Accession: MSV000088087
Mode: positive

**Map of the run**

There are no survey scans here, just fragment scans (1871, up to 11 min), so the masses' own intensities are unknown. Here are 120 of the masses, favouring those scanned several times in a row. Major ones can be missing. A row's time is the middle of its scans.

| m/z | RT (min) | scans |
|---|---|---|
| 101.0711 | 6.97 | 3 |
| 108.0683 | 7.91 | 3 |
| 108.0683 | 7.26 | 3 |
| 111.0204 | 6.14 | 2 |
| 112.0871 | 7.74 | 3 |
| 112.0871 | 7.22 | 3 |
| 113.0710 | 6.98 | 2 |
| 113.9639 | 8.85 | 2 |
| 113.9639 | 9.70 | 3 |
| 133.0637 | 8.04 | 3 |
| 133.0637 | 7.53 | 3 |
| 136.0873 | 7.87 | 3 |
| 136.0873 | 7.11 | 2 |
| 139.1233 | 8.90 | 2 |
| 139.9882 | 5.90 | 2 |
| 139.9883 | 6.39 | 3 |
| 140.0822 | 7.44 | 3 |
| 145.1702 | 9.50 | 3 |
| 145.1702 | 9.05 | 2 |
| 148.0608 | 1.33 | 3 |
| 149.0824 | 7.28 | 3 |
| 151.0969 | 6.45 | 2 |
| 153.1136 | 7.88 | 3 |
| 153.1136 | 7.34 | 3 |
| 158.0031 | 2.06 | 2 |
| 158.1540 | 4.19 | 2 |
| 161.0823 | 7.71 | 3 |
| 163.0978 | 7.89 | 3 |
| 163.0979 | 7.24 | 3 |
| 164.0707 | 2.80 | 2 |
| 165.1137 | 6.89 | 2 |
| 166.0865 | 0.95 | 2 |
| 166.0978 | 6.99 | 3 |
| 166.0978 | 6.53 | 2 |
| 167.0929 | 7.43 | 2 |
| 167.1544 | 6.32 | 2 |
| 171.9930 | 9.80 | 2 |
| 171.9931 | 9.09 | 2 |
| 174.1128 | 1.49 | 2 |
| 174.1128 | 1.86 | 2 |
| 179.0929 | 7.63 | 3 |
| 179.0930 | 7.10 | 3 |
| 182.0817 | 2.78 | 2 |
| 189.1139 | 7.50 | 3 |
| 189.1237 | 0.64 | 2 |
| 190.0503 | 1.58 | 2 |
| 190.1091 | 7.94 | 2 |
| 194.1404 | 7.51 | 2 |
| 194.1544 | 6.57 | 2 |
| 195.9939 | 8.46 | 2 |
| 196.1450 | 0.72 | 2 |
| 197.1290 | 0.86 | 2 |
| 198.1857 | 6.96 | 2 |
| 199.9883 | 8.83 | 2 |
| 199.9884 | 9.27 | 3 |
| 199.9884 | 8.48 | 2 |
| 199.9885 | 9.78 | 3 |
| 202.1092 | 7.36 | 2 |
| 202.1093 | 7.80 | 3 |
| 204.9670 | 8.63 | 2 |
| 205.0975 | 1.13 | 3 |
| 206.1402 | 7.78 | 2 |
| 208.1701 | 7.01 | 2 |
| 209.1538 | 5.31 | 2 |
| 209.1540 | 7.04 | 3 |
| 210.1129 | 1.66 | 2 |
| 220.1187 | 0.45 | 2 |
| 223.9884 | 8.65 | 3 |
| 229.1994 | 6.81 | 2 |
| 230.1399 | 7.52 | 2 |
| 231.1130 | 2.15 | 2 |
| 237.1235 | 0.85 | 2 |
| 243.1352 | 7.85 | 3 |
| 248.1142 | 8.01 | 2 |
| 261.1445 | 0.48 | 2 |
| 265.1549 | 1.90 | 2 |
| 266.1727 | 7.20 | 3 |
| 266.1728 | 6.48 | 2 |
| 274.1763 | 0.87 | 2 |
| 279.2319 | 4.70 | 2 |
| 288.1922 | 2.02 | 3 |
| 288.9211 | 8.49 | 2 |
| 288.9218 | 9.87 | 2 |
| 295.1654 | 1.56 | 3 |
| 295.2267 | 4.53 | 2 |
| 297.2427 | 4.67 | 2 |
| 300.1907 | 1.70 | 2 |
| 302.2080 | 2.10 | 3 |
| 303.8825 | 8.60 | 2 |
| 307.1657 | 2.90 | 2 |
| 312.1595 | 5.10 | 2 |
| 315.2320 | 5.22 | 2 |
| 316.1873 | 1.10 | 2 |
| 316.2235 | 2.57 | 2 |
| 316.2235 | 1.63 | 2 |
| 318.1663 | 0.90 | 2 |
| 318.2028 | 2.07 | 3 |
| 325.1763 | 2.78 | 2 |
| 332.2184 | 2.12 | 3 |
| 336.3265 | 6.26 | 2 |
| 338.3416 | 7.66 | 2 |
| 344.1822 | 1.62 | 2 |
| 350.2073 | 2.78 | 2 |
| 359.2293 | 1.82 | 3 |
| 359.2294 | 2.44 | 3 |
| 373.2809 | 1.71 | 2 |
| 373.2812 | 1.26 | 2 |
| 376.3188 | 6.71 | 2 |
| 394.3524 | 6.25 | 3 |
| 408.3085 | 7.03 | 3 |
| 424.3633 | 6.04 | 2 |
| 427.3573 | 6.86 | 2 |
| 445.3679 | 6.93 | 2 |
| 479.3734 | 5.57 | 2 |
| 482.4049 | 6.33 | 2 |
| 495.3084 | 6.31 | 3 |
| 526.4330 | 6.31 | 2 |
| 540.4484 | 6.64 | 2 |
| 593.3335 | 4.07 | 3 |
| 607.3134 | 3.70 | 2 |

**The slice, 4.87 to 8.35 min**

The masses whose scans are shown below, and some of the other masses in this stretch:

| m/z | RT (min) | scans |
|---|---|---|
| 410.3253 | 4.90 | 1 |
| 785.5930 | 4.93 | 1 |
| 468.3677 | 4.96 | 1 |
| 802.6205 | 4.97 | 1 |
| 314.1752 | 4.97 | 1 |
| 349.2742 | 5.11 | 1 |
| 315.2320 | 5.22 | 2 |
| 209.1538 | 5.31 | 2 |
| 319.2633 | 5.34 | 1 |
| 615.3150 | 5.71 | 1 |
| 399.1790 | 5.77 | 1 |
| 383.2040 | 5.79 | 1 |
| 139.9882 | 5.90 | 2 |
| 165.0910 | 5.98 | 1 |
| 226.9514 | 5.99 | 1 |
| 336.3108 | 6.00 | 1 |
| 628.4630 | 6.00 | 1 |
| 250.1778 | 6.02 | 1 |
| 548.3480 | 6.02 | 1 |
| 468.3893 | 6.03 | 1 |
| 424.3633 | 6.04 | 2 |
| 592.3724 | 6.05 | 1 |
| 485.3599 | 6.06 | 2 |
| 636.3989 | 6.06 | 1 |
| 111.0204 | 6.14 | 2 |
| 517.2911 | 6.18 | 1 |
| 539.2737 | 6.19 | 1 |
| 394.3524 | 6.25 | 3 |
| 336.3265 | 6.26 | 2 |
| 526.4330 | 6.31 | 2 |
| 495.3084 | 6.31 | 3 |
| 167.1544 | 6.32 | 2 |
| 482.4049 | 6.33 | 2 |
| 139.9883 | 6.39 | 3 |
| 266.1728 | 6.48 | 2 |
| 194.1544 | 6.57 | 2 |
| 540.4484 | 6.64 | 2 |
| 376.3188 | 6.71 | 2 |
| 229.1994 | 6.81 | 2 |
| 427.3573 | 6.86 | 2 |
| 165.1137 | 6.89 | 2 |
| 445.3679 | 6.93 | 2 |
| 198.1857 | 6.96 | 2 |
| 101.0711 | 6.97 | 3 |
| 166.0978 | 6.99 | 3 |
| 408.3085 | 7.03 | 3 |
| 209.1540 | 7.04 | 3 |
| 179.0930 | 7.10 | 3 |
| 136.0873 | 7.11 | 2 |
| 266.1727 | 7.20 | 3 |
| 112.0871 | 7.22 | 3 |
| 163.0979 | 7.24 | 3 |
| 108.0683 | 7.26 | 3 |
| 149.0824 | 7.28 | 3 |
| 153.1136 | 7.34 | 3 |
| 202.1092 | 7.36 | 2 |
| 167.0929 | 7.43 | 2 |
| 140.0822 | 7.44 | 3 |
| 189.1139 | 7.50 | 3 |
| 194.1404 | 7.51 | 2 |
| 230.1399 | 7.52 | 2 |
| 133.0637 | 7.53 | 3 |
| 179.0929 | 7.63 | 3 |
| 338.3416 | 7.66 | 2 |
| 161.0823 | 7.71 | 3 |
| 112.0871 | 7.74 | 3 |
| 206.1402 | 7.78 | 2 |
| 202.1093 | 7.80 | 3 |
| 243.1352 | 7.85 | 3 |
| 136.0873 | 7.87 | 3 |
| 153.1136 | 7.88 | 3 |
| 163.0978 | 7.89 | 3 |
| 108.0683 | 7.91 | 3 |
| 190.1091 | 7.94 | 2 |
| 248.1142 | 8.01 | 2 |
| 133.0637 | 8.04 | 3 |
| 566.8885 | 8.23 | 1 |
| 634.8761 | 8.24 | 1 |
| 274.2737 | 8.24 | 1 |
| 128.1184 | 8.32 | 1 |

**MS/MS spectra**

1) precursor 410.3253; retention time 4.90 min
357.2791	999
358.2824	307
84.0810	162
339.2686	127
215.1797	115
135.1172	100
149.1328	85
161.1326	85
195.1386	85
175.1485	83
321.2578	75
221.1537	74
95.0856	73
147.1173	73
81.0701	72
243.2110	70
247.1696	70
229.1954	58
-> Likely Deoxycholic acid, CC(CCC(=O)O)C1CCC2C3CCC4CC(O)CCC4(C)C3CC(O)C12C or a close isomer (C24H40O4, [M+NH4]+). Likely class: Steroids and steroid derivatives.
Annotated peaks: 357.2791 = C24H37O2+; 339.2686 = C24H35O+; 321.2578 = C24H33+; 221.1537 = C14H21O2+; 215.1797 = C16H23+; 195.1386 = C12H19O2+; 175.1485 = C13H19+; 161.1326 = C12H17+; 149.1328 = C11H17+; 147.1173 = C11H15+; 135.1172 = C10H15+; 95.0856 = C7H11+; 81.0701 = C6H9+
Candidates for C24H40O4 [M+NH4]+, with the chance of each: 0.41 Deoxycholic acid, CC(CCC(=O)O)C1CCC2C3CCC4CC(O)CCC4(C)C3CC(O)C12C; 0.08 Hyodeoxycholic acid, CC(CCC(=O)O)C1CCC2C3CC(O)C4CC(O)CCC4(C)C3CCC12C; 0.08 ChenoDeoxyCholic acid, CC(CCC(=O)O)C1CCC2C3C(O)CC4CC(O)CCC4(C)C3CCC12C; 0.04 CC(CCC(=O)O)C1CCC2C3CCC4CC(O)CCC4(C)C3C(O)CC12C; 0.04 11beta,12beta-Dihydroxy-5beta-cholan-24-oic Acid, CC(CCC(=O)O)C1CCC2C3CCC4CCCCC4(C)C3C(O)C(O)C12C; 0.35 something else

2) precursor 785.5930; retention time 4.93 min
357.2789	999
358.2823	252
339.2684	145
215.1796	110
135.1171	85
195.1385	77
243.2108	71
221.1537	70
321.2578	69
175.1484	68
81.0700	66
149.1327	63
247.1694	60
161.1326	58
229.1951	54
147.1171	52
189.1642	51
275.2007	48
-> Comes out with scan 1, and the two masses fit one molecule, C24H40O4, as [M+NH4]+ there and [2M+H]+ here. The ion is then C48H81O8+.
Annotated peaks: 357.2789 = C24H37O2+; 339.2684 = C24H35O+; 321.2578 = C24H33+; 275.2007 = C18H27O2+; 247.1694 = C16H23O2+; 243.2108 = C18H27+; 229.1951 = C17H25+; 221.1537 = C14H21O2+; 215.1796 = C16H23+; 195.1385 = C12H19O2+; 189.1642 = C14H21+; 175.1484 = C13H19+; 161.1326 = C12H17+; 149.1327 = C11H17+; 147.1171 = C11H15+; 135.1171 = C10H15+; 81.0700 = C6H9+

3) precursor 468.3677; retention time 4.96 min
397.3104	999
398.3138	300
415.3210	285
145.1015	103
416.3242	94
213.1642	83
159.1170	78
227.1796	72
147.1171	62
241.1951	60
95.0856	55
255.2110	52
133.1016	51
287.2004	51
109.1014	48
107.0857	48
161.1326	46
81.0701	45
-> Putatively trihydroxycholestanoic acid (C27H46O5, [M+NH4]+): CC(CCCC(C)C1CCC2C3C(O)CC4CC(O)CCC4(C)C3CC(O)C12C)C(=O)O.
Annotated peaks: 415.3210 = C27H43O3+; 397.3104 = C27H41O2+; 255.2110 = C19H27+; 241.1951 = C18H25+; 227.1796 = C17H23+; 213.1642 = C16H21+; 161.1326 = C12H17+; 159.1170 = C12H15+; 147.1171 = C11H15+; 145.1015 = C11H13+; 133.1016 = C10H13+; 109.1014 = C8H13+; 107.0857 = C8H11+; 95.0856 = C7H11+; 81.0701 = C6H9+

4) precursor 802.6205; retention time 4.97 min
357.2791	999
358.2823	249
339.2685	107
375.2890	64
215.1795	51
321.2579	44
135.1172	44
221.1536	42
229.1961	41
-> Ion formula C48H84NO8+; adduct and structure open. This ion alone may not settle the call.
Annotated peaks: 375.2890 = C24H39O3+; 357.2791 = C24H37O2+; 339.2685 = C24H35O+; 321.2579 = C24H33+; 229.1961 = C17H25+; 221.1536 = C14H21O2+; 215.1795 = C16H23+; 135.1172 = C10H15+

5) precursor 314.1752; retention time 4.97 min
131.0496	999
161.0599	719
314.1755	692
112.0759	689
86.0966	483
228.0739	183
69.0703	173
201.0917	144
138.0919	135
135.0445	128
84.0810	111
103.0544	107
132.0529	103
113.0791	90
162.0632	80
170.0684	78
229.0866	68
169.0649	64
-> Ion formula C19H24NO3+; adduct and structure open. Likely class: Benzodioxoles.
Annotated peaks: 314.1755 = precursor; 229.0866 = C14H13O3+; 201.0917 = C13H13O2+; 169.0649 = C12H9O+; 161.0599 = C10H9O2+; 138.0919 = C8H12NO+; 135.0445 = C8H7O2+; 131.0496 = C9H7O+; 112.0759 = C6H10NO+; 103.0544 = C8H7+; 86.0966 = C5H12N+; 84.0810 = C5H10N+; 69.0703 = C5H9+

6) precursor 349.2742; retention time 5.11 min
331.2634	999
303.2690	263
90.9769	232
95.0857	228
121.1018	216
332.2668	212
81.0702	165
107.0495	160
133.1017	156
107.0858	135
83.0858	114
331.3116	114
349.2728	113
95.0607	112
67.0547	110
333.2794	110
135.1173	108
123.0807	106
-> Ion formula C22H37O3+; adduct and structure open.
Annotated peaks: 349.2728 = precursor; 331.2634 = C22H35O2+; 303.2690 = C21H35O+; 135.1173 = C10H15+; 133.1017 = C10H13+; 123.0807 = C8H11O+; 121.1018 = C9H13+; 107.0858 = C8H11+; 107.0495 = C7H7O+; 95.0857 = C7H11+; 83.0858 = C6H11+; 81.0702 = C6H9+; 67.0547 = C5H7+

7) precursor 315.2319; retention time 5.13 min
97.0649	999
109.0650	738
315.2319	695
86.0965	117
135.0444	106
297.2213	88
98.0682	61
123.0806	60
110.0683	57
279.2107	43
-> Small ions: 123.0806 C8H11O+, 109.0650 C7H9O+, 97.0649 C6H9O+, 86.0965 C5H12N+.

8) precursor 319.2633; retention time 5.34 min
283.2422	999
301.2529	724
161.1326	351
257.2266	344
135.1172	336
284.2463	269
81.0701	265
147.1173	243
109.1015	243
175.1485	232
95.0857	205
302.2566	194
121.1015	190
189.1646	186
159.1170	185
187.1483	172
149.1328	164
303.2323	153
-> Tentatively 3alpha-hydroxy-5alpha-pregnan-20-one, CC(=O)C1CCC2C3CCC4CC(O)CCC4(C)C3CCC12C or a related isomer (C21H34O2, [M+H]+).
Annotated peaks: 303.2323 = C20H31O2+; 301.2529 = C21H33O+; 283.2422 = C21H31+; 257.2266 = C19H29+; 189.1646 = C14H21+; 187.1483 = C14H19+; 175.1485 = C13H19+; 161.1326 = C12H17+; 159.1170 = C12H15+; 149.1328 = C11H17+; 147.1173 = C11H15+; 135.1172 = C10H15+; 121.1015 = C9H13+; 109.1015 = C8H13+; 95.0857 = C7H11+; 81.0701 = C6H9+
Candidates for C21H34O2 [M+H]+, with the chance of each: 0.32 3alpha-hydroxy-5alpha-pregnan-20-one, CC(=O)C1CCC2C3CCC4CC(O)CCC4(C)C3CCC12C; 0.06 CC(=O)C1CCC2C3CCC4CC(C)(O)CCC4C3CCC12C; 0.04 CC(=O)C1CCC2C3CCC4(C)CC(O)CCC4C3CCC12C; 0.03 CC=C1CCC2C3CCC4CC(O)CCC4(C)C3C(O)CC12C; 0.55 something else

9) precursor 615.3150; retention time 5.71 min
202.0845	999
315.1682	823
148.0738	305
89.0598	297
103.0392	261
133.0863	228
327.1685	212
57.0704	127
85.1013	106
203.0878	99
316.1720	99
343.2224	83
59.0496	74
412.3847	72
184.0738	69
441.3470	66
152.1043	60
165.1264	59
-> Tentative composition C33H44N4NaO6+.
Annotated peaks: 343.2224 = C17H31N2O5+; 327.1685 = C17H24N2NaO3+; 315.1682 = C16H24N2NaO3+; 202.0845 = C10H13NNaO2+; 152.1043 = C7H15NNaO+; 148.0738 = C7H11NNaO+; 103.0392 = C4H7O3+; 85.1013 = C6H13+; 59.0496 = C3H7O+; 57.0704 = C4H9+
Candidates for C33H44N4O6 [M+Na]+, with the chance of each: 0.12 CCC1=C(C)C(Cc2[nH]c(Cc3[nH]c(CC4NC(=O)C(C)C4CC)c(C)c3CCC(=O)O)c(CCC(=O)O)c2C)=NC1=O; 0.88 something else

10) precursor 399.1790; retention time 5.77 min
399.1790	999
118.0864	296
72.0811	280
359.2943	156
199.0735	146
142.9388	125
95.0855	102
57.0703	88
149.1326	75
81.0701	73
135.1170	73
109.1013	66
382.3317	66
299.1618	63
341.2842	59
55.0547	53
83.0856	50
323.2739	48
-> Small ions: 149.1326 C11H17+, 135.1170 C10H15+, 118.0864 C5H12NO2+, 109.1013 C8H13+, 95.0855 C7H11+, 83.0856 C6H11+, 81.0701 C6H9+, 72.0811 C4H10N+, 57.0703 C4H9+, 55.0547 C4H7+.

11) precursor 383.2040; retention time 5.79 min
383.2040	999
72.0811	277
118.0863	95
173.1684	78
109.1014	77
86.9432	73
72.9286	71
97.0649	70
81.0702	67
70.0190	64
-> Tentative composition C18H32NaO7+. This ion alone may not settle the call.

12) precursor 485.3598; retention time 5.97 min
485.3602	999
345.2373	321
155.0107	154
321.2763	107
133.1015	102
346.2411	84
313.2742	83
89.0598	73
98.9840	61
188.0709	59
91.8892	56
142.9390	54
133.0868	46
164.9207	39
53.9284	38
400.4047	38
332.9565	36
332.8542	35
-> Tentative composition C29H50NaO4+. This ion alone may not settle the call.

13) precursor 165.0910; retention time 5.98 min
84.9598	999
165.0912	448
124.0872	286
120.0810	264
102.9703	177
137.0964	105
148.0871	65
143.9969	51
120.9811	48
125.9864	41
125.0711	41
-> Mass differences fit CO to 137.0964. Small ions: 148.0871 C8H10N3+, 137.0964 C9H13O+, 124.0872 C6H10N3+, 120.0810 C8H10N+. Often a marker: 120.0810 (phenylalanine immonium); isomers are possible.

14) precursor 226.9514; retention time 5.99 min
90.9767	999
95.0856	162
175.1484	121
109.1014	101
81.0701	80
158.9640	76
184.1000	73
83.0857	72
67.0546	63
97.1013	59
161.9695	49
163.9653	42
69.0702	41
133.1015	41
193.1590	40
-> Reads as salt cluster ion.

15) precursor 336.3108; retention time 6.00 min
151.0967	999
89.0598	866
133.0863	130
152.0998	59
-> Likely Triethylene Glycol Monododecyl Ether, CCCCCCCCCCCCOCCOCCOCCO or a close isomer (C18H38O4, [M+NH4]+).
Annotated peaks: 151.0967 = C6H15O4+

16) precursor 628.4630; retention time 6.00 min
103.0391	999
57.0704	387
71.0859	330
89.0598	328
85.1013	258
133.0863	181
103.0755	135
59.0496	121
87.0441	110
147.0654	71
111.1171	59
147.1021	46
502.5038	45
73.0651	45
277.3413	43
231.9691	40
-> Tentatively CCCCCCCCCCCCCOCCOCCOCCOCCOCCOCCOCCOCCOCC(=O)O or a related isomer (C31H62O11, [M+NH4]+). Likely class: Carboxylic acids and derivatives.
Annotated peaks: 147.1021 = C7H15O3+; 147.0654 = C6H11O4+; 133.0863 = C6H13O3+; 111.1171 = C8H15+; 103.0755 = C5H11O2+; 103.0391 = C4H7O3+; 89.0598 = C4H9O2+; 87.0441 = C4H7O2+; 85.1013 = C6H13+; 73.0651 = C4H9O+; 71.0859 = C5H11+; 59.0496 = C3H7O+; 57.0704 = C4H9+

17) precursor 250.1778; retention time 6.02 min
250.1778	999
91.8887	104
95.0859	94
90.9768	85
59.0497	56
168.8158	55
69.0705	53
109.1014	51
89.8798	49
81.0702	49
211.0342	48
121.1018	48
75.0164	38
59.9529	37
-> Ion formula C13H25NNaO2+; adduct and structure open. This ion alone may not settle the call.

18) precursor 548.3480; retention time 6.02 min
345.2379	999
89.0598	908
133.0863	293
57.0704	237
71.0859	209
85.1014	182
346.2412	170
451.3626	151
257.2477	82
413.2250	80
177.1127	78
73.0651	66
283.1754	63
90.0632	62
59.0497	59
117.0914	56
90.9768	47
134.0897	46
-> Small ions: 133.0863 C6H13O3+, 117.0914 C6H13O2+, 89.0598 C4H9O2+, 85.1014 C6H13+, 73.0651 C4H9O+, 71.0859 C5H11+, 59.0497 C3H7O+, 57.0704 C4H9+. Often a marker: 133.0863 (polyethylene glycol unit), 89.0598 (polyethylene glycol unit); isomers are possible.

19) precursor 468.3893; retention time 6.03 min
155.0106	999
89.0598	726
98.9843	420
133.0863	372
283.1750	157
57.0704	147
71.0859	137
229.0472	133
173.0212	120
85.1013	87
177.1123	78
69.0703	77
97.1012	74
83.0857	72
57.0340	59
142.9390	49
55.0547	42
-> Ion C24H54NO7+, likely [M+NH4]+ of C24H50O7; structure open. Much of the strong signal is not assigned to this ion.

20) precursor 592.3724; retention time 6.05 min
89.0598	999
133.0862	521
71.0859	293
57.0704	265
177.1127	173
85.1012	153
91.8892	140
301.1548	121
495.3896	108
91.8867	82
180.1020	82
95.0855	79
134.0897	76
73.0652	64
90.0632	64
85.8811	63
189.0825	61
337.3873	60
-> Tentatively CCCCCCCCCCCCOCCOCCOCCOCCOCCOCCOCCOS(=O)(=O)O or a related isomer (C26H54O11S, [M+NH4]+). Likely class: Organic sulfuric acids and derivatives.
Annotated peaks: 495.3896 = C26H55O8+; 180.1020 = C10H14NO2+; 177.1127 = C8H17O4+; 133.0862 = C6H13O3+; 95.0855 = C7H11+; 89.0598 = C4H9O2+; 85.1012 = C6H13+; 73.0652 = C4H9O+; 71.0859 = C5H11+; 57.0704 = C4H9+

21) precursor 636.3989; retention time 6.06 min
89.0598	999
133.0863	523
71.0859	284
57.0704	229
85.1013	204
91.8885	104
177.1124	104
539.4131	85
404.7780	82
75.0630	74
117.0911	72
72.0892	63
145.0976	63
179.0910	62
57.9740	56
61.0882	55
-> Ion C28H62NO12S+, likely [M+NH4]+ of C28H58O12S; structure open.
Annotated peaks: 179.0910 = C7H15O5+; 177.1124 = C8H17O4+; 133.0863 = C6H13O3+; 117.0911 = C6H13O2+; 89.0598 = C4H9O2+; 85.1013 = C6H13+; 71.0859 = C5H11+; 57.0704 = C4H9+
Candidates for C28H58O12S [M+NH4]+, with the chance of each: 0.50 CCCCCCCCCCCCOCCOCCOCCOCCOCCOCCOCCOCCOS(=O)(=O)O; 0.50 something else

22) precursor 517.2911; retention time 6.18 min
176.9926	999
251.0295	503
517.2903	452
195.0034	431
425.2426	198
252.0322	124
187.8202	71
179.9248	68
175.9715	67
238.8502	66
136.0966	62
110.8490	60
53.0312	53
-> Tentatively the lipid LPG O-18:2 (C24H47O8P, [M+Na]+).
Annotated peaks: 517.2903 = precursor; 425.2426 = C21H39NaO5P+; 251.0295 = C6H13NaO7P+; 195.0034 = C3H9NaO6P+; 176.9926 = C3H7NaO5P+

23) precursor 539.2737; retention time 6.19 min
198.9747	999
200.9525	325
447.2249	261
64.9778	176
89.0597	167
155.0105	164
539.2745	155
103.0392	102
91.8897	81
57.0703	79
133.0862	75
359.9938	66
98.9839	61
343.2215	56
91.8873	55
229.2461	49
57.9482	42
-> Comes out with scan 22, and together they fit one molecule, C24H47O8P, as [M+Na]+ there and [M+2Na-H]+ here. From this scan alone: Small ions: 133.0862 C6H13O3+, 103.0392 C4H7O3+, 89.0597 C4H9O2+, 57.0703 C4H9+. Often a marker: 89.0597 (polyethylene glycol unit); isomers are possible.

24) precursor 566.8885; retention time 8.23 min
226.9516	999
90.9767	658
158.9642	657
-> Reads as salt cluster ion.

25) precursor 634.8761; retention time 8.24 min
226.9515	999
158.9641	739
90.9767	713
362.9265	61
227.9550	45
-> Reads as salt cluster ion.

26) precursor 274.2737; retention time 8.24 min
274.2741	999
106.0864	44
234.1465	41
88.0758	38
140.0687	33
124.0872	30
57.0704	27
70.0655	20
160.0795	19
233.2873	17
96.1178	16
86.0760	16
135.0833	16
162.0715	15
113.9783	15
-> Tentative composition C16H36NO2+.

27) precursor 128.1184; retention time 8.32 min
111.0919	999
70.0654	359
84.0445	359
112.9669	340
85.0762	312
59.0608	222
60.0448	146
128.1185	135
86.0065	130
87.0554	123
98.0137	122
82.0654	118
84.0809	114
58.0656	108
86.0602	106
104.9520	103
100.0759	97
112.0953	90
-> Ion C6H14N3+, likely [M+H]+ of C6H13N3; structure open.
Annotated peaks: 128.1185 = precursor; 111.0919 = C6H11N2+; 85.0762 = C4H9N2+; 84.0809 = C5H10N+; 82.0654 = C5H8N+; 70.0654 = C4H8N+; 59.0608 = C2H7N2+; 58.0656 = C3H8N+

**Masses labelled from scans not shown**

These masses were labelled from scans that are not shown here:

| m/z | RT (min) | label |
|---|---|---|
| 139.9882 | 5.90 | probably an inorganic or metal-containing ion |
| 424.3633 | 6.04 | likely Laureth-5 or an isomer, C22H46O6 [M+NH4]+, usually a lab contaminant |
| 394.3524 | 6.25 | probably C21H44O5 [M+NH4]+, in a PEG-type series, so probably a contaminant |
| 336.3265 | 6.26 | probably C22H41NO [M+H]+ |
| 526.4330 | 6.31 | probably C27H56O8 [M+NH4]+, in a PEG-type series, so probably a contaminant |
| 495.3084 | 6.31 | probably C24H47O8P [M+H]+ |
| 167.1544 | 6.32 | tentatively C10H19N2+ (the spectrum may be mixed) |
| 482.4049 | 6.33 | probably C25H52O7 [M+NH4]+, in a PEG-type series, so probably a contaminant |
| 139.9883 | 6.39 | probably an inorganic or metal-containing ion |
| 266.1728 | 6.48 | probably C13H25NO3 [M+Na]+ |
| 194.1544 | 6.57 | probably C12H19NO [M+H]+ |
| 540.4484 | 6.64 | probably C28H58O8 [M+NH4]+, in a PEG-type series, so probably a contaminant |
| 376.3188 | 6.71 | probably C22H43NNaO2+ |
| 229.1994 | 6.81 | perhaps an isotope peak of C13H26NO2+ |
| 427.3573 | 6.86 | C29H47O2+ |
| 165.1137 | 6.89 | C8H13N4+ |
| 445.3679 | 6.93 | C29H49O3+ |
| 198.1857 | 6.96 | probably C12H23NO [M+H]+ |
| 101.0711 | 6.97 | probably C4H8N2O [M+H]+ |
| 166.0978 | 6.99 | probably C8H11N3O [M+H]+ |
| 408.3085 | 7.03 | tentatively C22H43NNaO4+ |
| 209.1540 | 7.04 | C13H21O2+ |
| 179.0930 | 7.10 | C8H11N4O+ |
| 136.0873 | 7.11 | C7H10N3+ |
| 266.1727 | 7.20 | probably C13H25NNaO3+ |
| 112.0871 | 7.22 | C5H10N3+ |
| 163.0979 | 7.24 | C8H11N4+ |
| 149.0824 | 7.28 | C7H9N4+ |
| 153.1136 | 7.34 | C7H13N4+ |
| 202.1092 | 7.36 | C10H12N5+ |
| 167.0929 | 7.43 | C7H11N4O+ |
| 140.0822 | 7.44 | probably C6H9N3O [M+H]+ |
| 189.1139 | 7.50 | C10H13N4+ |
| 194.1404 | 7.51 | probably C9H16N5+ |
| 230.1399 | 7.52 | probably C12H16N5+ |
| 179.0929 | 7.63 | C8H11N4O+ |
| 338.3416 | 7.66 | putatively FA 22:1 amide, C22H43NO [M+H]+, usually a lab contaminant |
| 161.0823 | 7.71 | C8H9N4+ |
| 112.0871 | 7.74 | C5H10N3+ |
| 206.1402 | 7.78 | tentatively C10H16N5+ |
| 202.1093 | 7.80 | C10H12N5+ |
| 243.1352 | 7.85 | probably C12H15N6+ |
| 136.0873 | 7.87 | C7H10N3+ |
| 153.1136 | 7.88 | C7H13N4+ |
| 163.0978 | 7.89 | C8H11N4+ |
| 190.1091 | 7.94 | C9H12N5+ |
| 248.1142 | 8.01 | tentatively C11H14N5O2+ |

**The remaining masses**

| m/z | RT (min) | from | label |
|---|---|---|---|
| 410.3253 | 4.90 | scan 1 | likely Deoxycholic acid or an isomer, C24H40O4 [M+NH4]+ |
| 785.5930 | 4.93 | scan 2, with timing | probably [2M+H]+ of the molecule that gives 410.3253 (likely Deoxycholic acid or an isomer) |
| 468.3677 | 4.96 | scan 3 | putatively trihydroxycholestanoic acid, C27H46O5 [M+NH4]+ |
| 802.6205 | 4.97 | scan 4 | probably C48H84NO8+ |
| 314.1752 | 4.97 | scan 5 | C19H24NO3+ |
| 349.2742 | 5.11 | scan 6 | C22H37O3+ |
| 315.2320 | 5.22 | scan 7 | unlabelled |
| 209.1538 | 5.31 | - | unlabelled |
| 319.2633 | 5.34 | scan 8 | tentatively 3alpha-hydroxy-5alpha-pregnan-20-one or an isomer, C21H34O2 [M+H]+ |
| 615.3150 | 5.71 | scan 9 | tentatively C33H44N4NaO6+ |
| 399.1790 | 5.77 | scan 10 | unlabelled |
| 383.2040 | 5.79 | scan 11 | tentatively C18H32NaO7+ |
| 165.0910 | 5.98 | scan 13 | unlabelled |
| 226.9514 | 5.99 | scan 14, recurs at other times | probably a salt cluster ion (perhaps background, or a peak's tail) |
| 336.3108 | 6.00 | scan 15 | likely Triethylene Glycol Monododecyl Ether or an isomer, C18H38O4 [M+NH4]+, usually a lab contaminant |
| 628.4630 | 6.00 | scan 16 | tentatively CCCCCCCCCCCCCOCCOCCOCCOCCOCCOCCOCCOCCOCC(=O)O or an isomer, C31H62O11 [M+NH4]+, usually a lab contaminant |
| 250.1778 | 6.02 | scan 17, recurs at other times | probably C13H25NNaO2+ (perhaps background, or a peak's tail) |
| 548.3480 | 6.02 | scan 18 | unlabelled |
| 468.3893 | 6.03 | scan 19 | probably C24H50O7 [M+NH4]+ (the spectrum may be mixed), in a PEG-type series, so probably a contaminant |
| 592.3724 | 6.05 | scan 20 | tentatively CCCCCCCCCCCCOCCOCCOCCOCCOCCOCCOCCOS(=O)(=O)O or an isomer, C26H54O11S [M+NH4]+, usually a lab contaminant |
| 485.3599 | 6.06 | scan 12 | tentatively C29H50NaO4+ |
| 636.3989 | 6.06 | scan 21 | probably C28H58O12S [M+NH4]+ |
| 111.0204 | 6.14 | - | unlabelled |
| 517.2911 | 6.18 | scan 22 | tentatively LPG O-18:2, C24H47O8P [M+Na]+ |
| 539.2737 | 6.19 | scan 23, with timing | probably [M+2Na-H]+ of the molecule that gives 517.2911 (tentatively LPG O-18:2) |
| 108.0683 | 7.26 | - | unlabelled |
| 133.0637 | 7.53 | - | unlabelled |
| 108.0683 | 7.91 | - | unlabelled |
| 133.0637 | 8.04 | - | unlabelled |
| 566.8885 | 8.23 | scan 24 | probably a salt cluster ion |
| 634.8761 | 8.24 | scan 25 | probably a salt cluster ion |
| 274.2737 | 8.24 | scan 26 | tentatively C16H36NO2+ |
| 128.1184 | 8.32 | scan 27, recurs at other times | probably C6H13N3 [M+H]+ (perhaps background, or a peak's tail) |

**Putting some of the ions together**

- At 4.90 min, 2 masses probably come from one molecule, likely Deoxycholic acid or an isomer (C24H40O4): 410.3253 [M+NH4]+ and 785.5930 [2M+H]+.
- At 6.18 min, 2 masses probably come from one molecule, tentatively LPG O-18:2 (C24H47O8P): 517.2911 [M+Na]+ and 539.2737 [M+2Na-H]+.